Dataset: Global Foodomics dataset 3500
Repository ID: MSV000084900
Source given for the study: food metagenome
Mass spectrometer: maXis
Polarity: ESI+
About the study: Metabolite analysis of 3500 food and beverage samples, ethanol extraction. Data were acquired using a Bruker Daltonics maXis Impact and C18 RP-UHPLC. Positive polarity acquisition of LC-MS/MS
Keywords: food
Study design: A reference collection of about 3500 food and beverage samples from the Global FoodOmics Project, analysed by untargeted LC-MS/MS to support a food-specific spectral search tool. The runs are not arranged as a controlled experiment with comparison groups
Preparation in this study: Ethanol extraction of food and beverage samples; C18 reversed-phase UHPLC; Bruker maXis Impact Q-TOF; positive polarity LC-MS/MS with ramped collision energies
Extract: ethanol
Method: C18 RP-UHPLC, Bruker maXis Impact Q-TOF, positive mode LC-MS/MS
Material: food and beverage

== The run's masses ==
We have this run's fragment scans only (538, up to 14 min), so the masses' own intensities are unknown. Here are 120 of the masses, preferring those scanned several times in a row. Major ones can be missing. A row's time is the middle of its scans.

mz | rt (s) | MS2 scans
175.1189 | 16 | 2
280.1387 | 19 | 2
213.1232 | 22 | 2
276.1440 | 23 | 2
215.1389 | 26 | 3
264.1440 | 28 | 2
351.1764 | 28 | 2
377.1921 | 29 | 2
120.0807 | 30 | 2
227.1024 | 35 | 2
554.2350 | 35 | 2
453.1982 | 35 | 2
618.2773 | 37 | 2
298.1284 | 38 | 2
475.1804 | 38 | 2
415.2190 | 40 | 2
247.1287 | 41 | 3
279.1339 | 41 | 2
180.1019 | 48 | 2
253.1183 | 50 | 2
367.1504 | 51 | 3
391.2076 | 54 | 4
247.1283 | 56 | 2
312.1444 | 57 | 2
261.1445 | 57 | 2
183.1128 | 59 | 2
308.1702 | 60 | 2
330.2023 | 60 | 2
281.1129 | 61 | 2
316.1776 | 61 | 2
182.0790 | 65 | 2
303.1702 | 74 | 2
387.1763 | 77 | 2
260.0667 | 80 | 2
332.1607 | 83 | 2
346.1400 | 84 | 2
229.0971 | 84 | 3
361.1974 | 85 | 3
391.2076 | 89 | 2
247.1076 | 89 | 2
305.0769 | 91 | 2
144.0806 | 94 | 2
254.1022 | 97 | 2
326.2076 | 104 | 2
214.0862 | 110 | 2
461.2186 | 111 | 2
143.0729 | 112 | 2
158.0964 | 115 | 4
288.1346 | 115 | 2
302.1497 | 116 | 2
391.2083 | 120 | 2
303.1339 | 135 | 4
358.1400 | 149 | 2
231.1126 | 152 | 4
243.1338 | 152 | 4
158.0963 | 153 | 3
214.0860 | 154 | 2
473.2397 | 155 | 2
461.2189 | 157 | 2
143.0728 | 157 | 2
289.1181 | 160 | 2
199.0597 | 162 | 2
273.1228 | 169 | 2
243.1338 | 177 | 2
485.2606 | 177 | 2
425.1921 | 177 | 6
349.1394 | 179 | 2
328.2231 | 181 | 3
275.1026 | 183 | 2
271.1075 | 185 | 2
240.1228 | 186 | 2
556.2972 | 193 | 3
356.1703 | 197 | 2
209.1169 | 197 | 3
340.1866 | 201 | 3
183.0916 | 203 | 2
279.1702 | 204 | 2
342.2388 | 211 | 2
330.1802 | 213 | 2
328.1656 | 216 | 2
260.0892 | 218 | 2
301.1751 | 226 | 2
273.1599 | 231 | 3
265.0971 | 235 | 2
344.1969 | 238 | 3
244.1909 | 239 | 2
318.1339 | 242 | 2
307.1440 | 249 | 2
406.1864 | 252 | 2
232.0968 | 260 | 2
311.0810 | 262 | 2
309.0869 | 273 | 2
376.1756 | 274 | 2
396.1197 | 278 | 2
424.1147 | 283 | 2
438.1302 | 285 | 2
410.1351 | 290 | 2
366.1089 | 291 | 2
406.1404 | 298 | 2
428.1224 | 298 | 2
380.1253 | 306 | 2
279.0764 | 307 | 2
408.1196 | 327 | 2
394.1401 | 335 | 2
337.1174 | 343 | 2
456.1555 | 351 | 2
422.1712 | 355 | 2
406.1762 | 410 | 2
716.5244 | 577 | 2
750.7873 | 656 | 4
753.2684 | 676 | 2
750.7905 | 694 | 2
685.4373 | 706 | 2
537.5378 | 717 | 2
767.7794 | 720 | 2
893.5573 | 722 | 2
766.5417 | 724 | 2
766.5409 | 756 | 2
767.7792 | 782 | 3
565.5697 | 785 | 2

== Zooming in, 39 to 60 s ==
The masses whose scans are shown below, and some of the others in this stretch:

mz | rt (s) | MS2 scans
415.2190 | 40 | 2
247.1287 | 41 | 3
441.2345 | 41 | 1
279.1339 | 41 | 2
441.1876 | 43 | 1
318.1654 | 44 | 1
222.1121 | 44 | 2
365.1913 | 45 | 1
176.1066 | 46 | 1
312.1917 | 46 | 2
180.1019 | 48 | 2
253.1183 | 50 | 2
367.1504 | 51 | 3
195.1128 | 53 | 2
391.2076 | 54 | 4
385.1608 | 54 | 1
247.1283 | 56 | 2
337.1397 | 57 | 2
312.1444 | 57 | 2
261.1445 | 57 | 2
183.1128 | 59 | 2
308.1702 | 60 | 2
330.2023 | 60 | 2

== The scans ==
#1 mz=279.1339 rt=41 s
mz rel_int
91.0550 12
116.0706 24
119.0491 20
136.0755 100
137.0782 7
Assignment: The ion is C14H19N2O4+. Estimated probability 1.00. Likely class: Carboxylic acids and derivatives. May be an in-source fragment.
Fragment ions: 136.0755: C8H10NO+; 119.0491: C8H7O+; 116.0706: C5H10NO2+; 91.0550: C7H7+

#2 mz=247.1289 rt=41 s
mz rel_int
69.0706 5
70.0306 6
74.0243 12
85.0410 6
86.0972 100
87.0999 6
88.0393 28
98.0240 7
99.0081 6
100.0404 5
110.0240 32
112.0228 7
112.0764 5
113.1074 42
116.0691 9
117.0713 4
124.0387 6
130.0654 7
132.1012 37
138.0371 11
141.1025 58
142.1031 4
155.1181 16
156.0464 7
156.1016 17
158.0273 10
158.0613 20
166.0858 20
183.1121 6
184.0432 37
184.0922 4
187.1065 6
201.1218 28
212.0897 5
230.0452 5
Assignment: aspartylleucine, CC(C)CC(NC(=O)C(N)CC(=O)O)C(=O)O or a close isomer (C10H18N2O5, [M+H]+). Estimated probability 0.92. Likely class: Carboxylic acids and derivatives.
Candidates for C10H18N2O5 [M+H]+, with the chance of each: aspartylleucine, CC(C)CC(NC(=O)C(N)CC(=O)O)C(=O)O: 0.31; Asp-Ile, CCC(C)C(NC(=O)C(N)CC(=O)O)C(=O)O: 0.08; not listed: 0.61
Fragment ions: 183.1121: C9H15N2O2+ (CH2O2 + H2O lost); 166.0858: C9H12NO2+; 156.1016: C8H14NO2+ (C2H5NO3 lost); 155.1181: C8H15N2O+ (C2H4O4 lost); 141.1025: C7H13N2O+; 132.1012: C6H14NO2+; 130.0654: C9H8N+; 124.0387: C6H6NO2+; 113.1074: C6H13N2+; 112.0764: C6H10NO+; 110.0240: C5H4NO2+; 99.0081: C4H3O3+; 98.0240: C4H4NO2+; 88.0393: C3H6NO2+; 86.0972: C5H12N+; 74.0243: C2H4NO2+; 69.0706: C5H9+

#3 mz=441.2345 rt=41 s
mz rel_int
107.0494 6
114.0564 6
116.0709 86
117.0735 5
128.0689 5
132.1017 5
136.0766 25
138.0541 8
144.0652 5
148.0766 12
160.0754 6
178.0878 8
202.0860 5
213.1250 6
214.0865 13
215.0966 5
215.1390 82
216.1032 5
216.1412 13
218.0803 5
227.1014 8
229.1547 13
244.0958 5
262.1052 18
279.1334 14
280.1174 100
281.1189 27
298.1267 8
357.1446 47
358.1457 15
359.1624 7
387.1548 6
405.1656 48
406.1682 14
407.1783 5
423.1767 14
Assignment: Likely formula C20H32N4O7 ([M+H]+, ion C20H33N4O7+). Estimated probability 0.87.
Fragment ions: 280.1174: C14H18NO5+; 279.1334: C14H19N2O4+; 229.1547: C11H21N2O3+; 218.0803: C12H12NO3+; 215.1390: C10H19N2O3+; 214.0865: C13H12NO2+; 202.0860: C12H12NO2+; 160.0754: C10H10NO+; 148.0766: C9H10NO+; 144.0652: C6H10NO3+; 138.0541: C7H8NO2+; 136.0766: C8H10NO+; 132.1017: C6H14NO2+; 116.0709: C5H10NO2+; 107.0494: C7H7O+

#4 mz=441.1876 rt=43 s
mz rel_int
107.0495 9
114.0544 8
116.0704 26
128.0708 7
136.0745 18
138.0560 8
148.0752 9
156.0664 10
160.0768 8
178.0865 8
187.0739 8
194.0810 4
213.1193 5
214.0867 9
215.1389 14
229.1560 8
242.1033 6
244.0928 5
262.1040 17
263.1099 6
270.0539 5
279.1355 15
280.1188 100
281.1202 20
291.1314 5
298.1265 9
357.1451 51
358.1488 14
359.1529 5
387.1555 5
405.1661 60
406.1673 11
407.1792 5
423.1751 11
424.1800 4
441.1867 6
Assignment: Likely formula C20H28N2O9 ([M+H]+, ion C20H29N2O9+). Estimated probability 0.95. Likely class: Carboxylic acids and derivatives.
Candidates for C20H28N2O9 [M+H]+, with the chance of each: O=C(CNC(Cc1ccc(O)cc1)C(=O)N1CCCC1C(=O)O)C(O)C(O)C(O)CO (in silico): 0.07; O=C(O)C1CCCN1C(=O)C(Cc1ccc(O)cc1)NCC1(O)OC(CO)C(O)C1O (in silico): 0.06; not listed: 0.87
Fragment ions: 441.1867: C20H29N2O9+ (precursor); 423.1751: C20H27N2O8+ (H2O lost); 405.1661: C20H25N2O7+ (2 H2O lost); 387.1555: C20H23N2O6+ (3 H2O lost); 357.1451: C19H21N2O5+; 280.1188: C14H18NO5+; 242.1033: C11H16NO5+; 215.1389: C10H19N2O3+; 214.0867: C13H12NO2+; 194.0810: C10H12NO3+; 178.0865: C10H12NO2+; 156.0664: C7H10NO3+; 148.0752: C9H10NO+; 138.0560: C7H8NO2+; 128.0708: C6H10NO2+; 116.0704: C5H10NO2+; 114.0544: C5H8NO2+; 107.0495: C7H7O+

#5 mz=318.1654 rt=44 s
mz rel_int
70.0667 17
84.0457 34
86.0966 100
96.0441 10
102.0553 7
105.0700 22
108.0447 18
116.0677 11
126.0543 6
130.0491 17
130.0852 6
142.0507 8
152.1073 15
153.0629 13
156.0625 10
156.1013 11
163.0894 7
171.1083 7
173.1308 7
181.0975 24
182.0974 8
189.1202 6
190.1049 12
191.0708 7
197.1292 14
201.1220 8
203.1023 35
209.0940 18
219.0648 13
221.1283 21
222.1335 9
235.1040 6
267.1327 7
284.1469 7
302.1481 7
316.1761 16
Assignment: Likely formula C13H23N3O6 ([M+H]+, ion C13H24N3O6+). A better scan would help confirm this. Estimated probability 0.74.
Candidates for C13H23N3O6 [M+H]+, with the chance of each: Gly-Glu-Leu, CC(C)CC(NC(=O)C(CCC(=O)O)NC(=O)CN)C(=O)O: 0.09; Gly-Glu-Ile, CCC(C)C(NC(=O)C(CCC(=O)O)NC(=O)CN)C(=O)O: 0.06; not listed: 0.85
Fragment ions: 221.1283: C12H17N2O2+; 203.1023: C8H15N2O4+; 197.1292: C10H17N2O2+; 191.0708: C11H11O3+; 181.0975: C9H13N2O2+; 156.1013: C8H14NO2+; 152.1073: C9H14NO+; 142.0507: C6H8NO3+; 130.0491: C5H8NO3+; 126.0543: C6H8NO2+; 108.0447: C6H6NO+; 105.0700: C8H9+; 102.0553: C4H8NO2+; 96.0441: C5H6NO+; 86.0966: C5H12N+

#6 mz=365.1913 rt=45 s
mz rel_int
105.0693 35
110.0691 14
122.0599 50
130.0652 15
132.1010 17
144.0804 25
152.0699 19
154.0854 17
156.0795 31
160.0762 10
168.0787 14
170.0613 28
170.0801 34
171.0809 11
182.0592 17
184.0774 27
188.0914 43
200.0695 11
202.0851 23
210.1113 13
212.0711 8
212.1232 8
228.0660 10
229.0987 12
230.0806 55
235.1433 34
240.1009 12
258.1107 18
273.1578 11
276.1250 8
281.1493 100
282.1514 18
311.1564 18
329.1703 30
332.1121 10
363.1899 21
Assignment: Likely formula C15H28N2O8 ([M+H]+, ion C15H29N2O8+). A better scan would help confirm this. Estimated probability 0.82.
Candidates for C15H28N2O8 [M+H]+, with the chance of each: CC(C)CC(NC(=O)C(C)NCC(=O)C(O)C(O)C(O)CO)C(=O)O (in silico): 0.07; CC(C)CC(NC(=O)C(C)NC(C=O)C(O)C(O)C(O)CO)C(=O)O (in silico): 0.03; not listed: 0.90
Fragment ions: 329.1703: C15H25N2O6+ (2 H2O lost); 281.1493: C14H21N2O4+; 258.1107: C12H18O6+•; 235.1433: C13H19N2O2+; 188.0914: C8H14NO4+; 182.0592: C12H8NO+; 168.0787: C9H12O3+•; 160.0762: C10H10NO+; 154.0854: C8H12NO2+; 152.0699: C8H10NO2+; 144.0804: C10H10N+; 132.1010: C6H14NO2+; 130.0652: C9H8N+; 122.0599: C7H8NO+; 105.0693: C8H9+

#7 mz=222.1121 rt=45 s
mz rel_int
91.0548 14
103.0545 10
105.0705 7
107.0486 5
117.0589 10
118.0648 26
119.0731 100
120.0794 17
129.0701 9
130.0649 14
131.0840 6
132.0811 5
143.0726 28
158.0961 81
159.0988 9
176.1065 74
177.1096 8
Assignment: [M+H]+ of C12H15NO3; best candidate, uncertain: 2-(2-oxopropylamino)-3-phenylpropanoic acid, CC(=O)CNC(Cc1ccccc1)C(=O)O. Estimated probability 0.63. Likely class: Carboxylic acids and derivatives.
Candidates for C12H15NO3 [M+H]+, with the chance of each: 2-(2-oxopropylamino)-3-phenylpropanoic acid, CC(=O)CNC(Cc1ccccc1)C(=O)O: 0.63; not listed: 0.37
Fragment ions: 176.1065: C11H14NO+ (CH2O2 lost); 158.0961: C11H12N+ (CH2O2 + H2O lost); 143.0726: C10H9N+•; 132.0811: C9H10N+ (C3H6O3 lost); 130.0649: C9H8N+ (C3H8O3 lost); 129.0701: C10H9+ (C2H7NO3 lost); 119.0731: C8H9N+•; 118.0648: C8H8N+; 107.0486: C7H7O+; 105.0705: C8H9+; 103.0545: C8H7+; 91.0548: C7H7+

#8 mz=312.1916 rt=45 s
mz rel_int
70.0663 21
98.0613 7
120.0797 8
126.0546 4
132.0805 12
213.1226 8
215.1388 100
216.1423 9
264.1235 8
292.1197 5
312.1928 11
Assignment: Tentatively Val-pro-pro, CC(C)C(N)C(=O)N1CCCC1C(=O)N1CCCC1C(=O)O or a related isomer (C15H25N3O4, [M+H]+). Estimated probability 0.67. Likely class: Polypeptides. A better scan would help confirm this.
Fragment ions: 312.1928: C15H26N3O4+ (precursor); 215.1388: C10H19N2O3+ (C5H7NO lost); 213.1226: C10H17N2O3+ (C5H9NO lost); 132.0805: C9H10N+; 126.0546: C6H8NO2+

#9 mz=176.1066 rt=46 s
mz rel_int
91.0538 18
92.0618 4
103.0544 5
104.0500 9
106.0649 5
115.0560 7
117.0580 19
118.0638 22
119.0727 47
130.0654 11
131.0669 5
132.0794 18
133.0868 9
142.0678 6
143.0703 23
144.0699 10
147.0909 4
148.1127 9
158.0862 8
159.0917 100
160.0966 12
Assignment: Ion formula probably C11H14NO+. A better scan would help confirm this. Much of the strong signal is not assigned to this ion.

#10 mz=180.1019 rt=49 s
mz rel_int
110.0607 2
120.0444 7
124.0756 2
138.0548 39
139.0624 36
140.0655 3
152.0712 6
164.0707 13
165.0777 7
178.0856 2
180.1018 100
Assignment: Likely formula C10H13NO2 ([M+H]+, ion C10H14NO2+). Estimated probability 0.90.
Fragment ions: 180.1018: C10H14NO2+ (precursor); 165.0777: C9H11NO2+•; 164.0707: C9H10NO2+ (CH4 lost); 152.0712: C8H10NO2+ (C2H4 lost); 139.0624: C7H9NO2+•; 138.0548: C7H8NO2+ (C3H6 lost); 124.0756: C7H10NO+ (C3H4O lost); 120.0444: C7H6NO+ (C3H8O lost); 110.0607: C6H8NO+ (C4H6O lost)

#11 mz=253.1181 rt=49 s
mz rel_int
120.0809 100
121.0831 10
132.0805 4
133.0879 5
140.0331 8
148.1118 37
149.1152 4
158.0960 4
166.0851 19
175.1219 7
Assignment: Tentatively Ser-phe, NC(CO)C(=O)NC(Cc1ccccc1)C(=O)O or a related isomer (C12H16N2O4, [M+H]+). Estimated probability 0.65.
Candidates for C12H16N2O4 [M+H]+, with the chance of each: Ser-phe, NC(CO)C(=O)NC(Cc1ccccc1)C(=O)O: 0.38; H-Phe-Ser-OH, NC(Cc1ccccc1)C(=O)NC(CO)C(=O)O: 0.03; not listed: 0.59
Fragment ions: 158.0960: C11H12N+ (CH5NO4 lost); 148.1118: C10H14N+; 132.0805: C9H10N+; 120.0809: C8H10N+

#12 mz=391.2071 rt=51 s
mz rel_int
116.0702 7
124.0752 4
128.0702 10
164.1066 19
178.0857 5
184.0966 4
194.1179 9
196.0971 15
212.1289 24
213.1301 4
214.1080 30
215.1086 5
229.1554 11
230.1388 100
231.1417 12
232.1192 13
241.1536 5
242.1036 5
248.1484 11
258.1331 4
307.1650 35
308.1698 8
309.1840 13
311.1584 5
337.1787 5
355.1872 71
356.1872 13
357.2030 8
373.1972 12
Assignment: Likely formula C17H30N2O8 ([M+H]+, ion C17H31N2O8+). Estimated probability 0.83. Likely class: Carboxylic acids and derivatives.
Fragment ions: 373.1972: C17H29N2O7+ (H2O lost); 355.1872: C17H27N2O6+ (2 H2O lost); 307.1650: C16H23N2O4+; 258.1331: C12H20NO5+; 248.1484: C11H22NO5+; 230.1388: C11H20NO4+; 229.1554: C11H21N2O3+; 214.1080: C10H16NO4+; 212.1289: C11H18NO3+; 196.0971: C10H14NO3+; 194.1179: C11H16NO2+; 184.0966: C9H14NO3+; 178.0857: C10H12NO2+; 164.1066: C10H14NO+; 128.0702: C6H10NO2+; 124.0752: C7H10NO+; 116.0702: C5H10NO2+

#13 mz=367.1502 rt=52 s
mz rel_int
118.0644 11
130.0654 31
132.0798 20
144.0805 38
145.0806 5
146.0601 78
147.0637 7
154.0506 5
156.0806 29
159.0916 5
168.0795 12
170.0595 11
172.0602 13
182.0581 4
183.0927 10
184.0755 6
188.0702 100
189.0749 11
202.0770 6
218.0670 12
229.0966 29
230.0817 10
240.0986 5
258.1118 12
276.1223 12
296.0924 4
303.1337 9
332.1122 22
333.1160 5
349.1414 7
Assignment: Formula C17H22N2O7, ion [M+H]+. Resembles 1-beta-D-Glucopyranosyl-L-tryptophan (NC(Cc1cn(C2OC(CO)C(O)C(O)C2O)c2ccccc12)C(=O)O) but not peak for peak; possibly an isomer.
Fragment ions: 332.1122: C17H18NO6+ (H2O + NH3 lost); 303.1337: C16H19N2O4+ (CH2O2 + H2O lost); 276.1223: C15H18NO4+ (C2H5NO3 lost); 258.1118: C15H16NO3+; 230.0817: C13H12NO3+; 229.0966: C13H13N2O2+; 188.0702: C11H10NO2+; 184.0755: C12H10NO+; 172.0602: C7H10NO4+; 170.0595: C11H8NO+; 159.0916: C10H11N2+; 156.0806: C11H10N+; 154.0506: C7H8NO3+; 146.0601: C9H8NO+; 144.0805: C10H10N+; 130.0654: C9H8N+; 118.0644: C8H8N+

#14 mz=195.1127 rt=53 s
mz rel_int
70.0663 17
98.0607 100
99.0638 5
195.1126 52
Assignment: The ion is C10H15N2O2+. Estimated probability 1.00.
Fragment ions: 195.1126: C10H15N2O2+ (precursor); 98.0607: C5H8NO+ (C5H7NO lost)

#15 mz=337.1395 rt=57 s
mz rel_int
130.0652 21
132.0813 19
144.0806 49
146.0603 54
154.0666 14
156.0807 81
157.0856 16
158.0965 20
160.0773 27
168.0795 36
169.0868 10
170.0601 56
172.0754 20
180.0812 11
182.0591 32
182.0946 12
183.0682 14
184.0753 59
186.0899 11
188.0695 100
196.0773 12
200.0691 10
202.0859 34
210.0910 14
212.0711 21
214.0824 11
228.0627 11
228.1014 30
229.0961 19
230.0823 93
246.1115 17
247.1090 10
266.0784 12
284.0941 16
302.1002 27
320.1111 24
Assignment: Fragments with one fitting formula: 158.0965 C11H12N+, 156.0807 C11H10N+, 144.0806 C10H10N+, 132.0813 C9H10N+, 130.0652 C9H8N+.

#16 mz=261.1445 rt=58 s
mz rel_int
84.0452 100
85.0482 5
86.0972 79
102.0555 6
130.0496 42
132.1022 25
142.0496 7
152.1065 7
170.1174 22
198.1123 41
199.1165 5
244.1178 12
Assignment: gamma-Glutamylleucine, CC(C)CC(NC(=O)CCC(N)C(=O)O)C(=O)O or a close isomer (C11H20N2O5, [M+H]+). Estimated probability 0.91. Likely class: Carboxylic acids and derivatives.
Candidates for C11H20N2O5 [M+H]+, with the chance of each: gamma-Glutamylleucine, CC(C)CC(NC(=O)CCC(N)C(=O)O)C(=O)O: 0.47; gamma-Glu-Ile, CCC(C)C(NC(=O)CCC(N)C(=O)O)C(=O)O: 0.05; CC(C)CC(NC(CCC(N)=O)C(=O)O)C(=O)O: 0.04; Glu-Leu, CC(C)CC(NC(=O)C(N)CCC(=O)O)C(=O)O: 0.03; not listed: 0.41
Fragment ions: 244.1178: C11H18NO5+ (NH3 lost); 198.1123: C10H16NO3+ (CH5NO2 lost); 170.1174: C9H16NO2+ (C2H5NO3 lost); 152.1065: C9H14NO+; 142.0496: C6H8NO3+; 132.1022: C6H14NO2+; 130.0496: C5H8NO3+; 102.0555: C4H8NO2+; 86.0972: C5H12N+; 84.0452: C4H6NO+

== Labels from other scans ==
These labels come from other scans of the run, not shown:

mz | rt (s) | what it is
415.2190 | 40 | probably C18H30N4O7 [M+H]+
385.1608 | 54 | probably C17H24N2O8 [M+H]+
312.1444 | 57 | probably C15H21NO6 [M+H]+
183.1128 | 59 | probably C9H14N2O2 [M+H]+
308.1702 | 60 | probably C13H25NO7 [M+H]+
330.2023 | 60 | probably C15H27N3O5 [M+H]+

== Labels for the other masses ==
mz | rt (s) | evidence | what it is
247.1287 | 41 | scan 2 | aspartylleucine or an isomer, C10H18N2O5 [M+H]+
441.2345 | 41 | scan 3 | probably C20H32N4O7 [M+H]+
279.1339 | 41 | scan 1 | C14H19N2O4+
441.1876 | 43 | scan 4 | probably C20H28N2O9 [M+H]+
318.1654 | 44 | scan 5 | probably C13H23N3O6 [M+H]+
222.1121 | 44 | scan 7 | tentatively 2-(2-oxopropylamino)-3-phenylpropanoic acid, C12H15NO3 [M+H]+
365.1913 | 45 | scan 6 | probably C15H28N2O8 [M+H]+
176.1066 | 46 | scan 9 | tentatively C11H14NO+ (the spectrum may be mixed)
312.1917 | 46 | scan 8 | tentatively Val-pro-pro or an isomer, C15H25N3O4 [M+H]+
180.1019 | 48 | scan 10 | probably C10H13NO2 [M+H]+
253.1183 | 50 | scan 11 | tentatively Ser-phe or an isomer, C12H16N2O4 [M+H]+
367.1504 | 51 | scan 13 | tentatively 1-beta-D-Glucopyranosyl-L-tryptophan or an isomer, C17H22N2O7 [M+H]+
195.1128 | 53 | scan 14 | C10H15N2O2+
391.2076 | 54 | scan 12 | probably C17H30N2O8 [M+H]+
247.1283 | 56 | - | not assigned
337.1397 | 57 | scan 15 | not assigned
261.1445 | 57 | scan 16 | gamma-Glutamylleucine or an isomer, C11H20N2O5 [M+H]+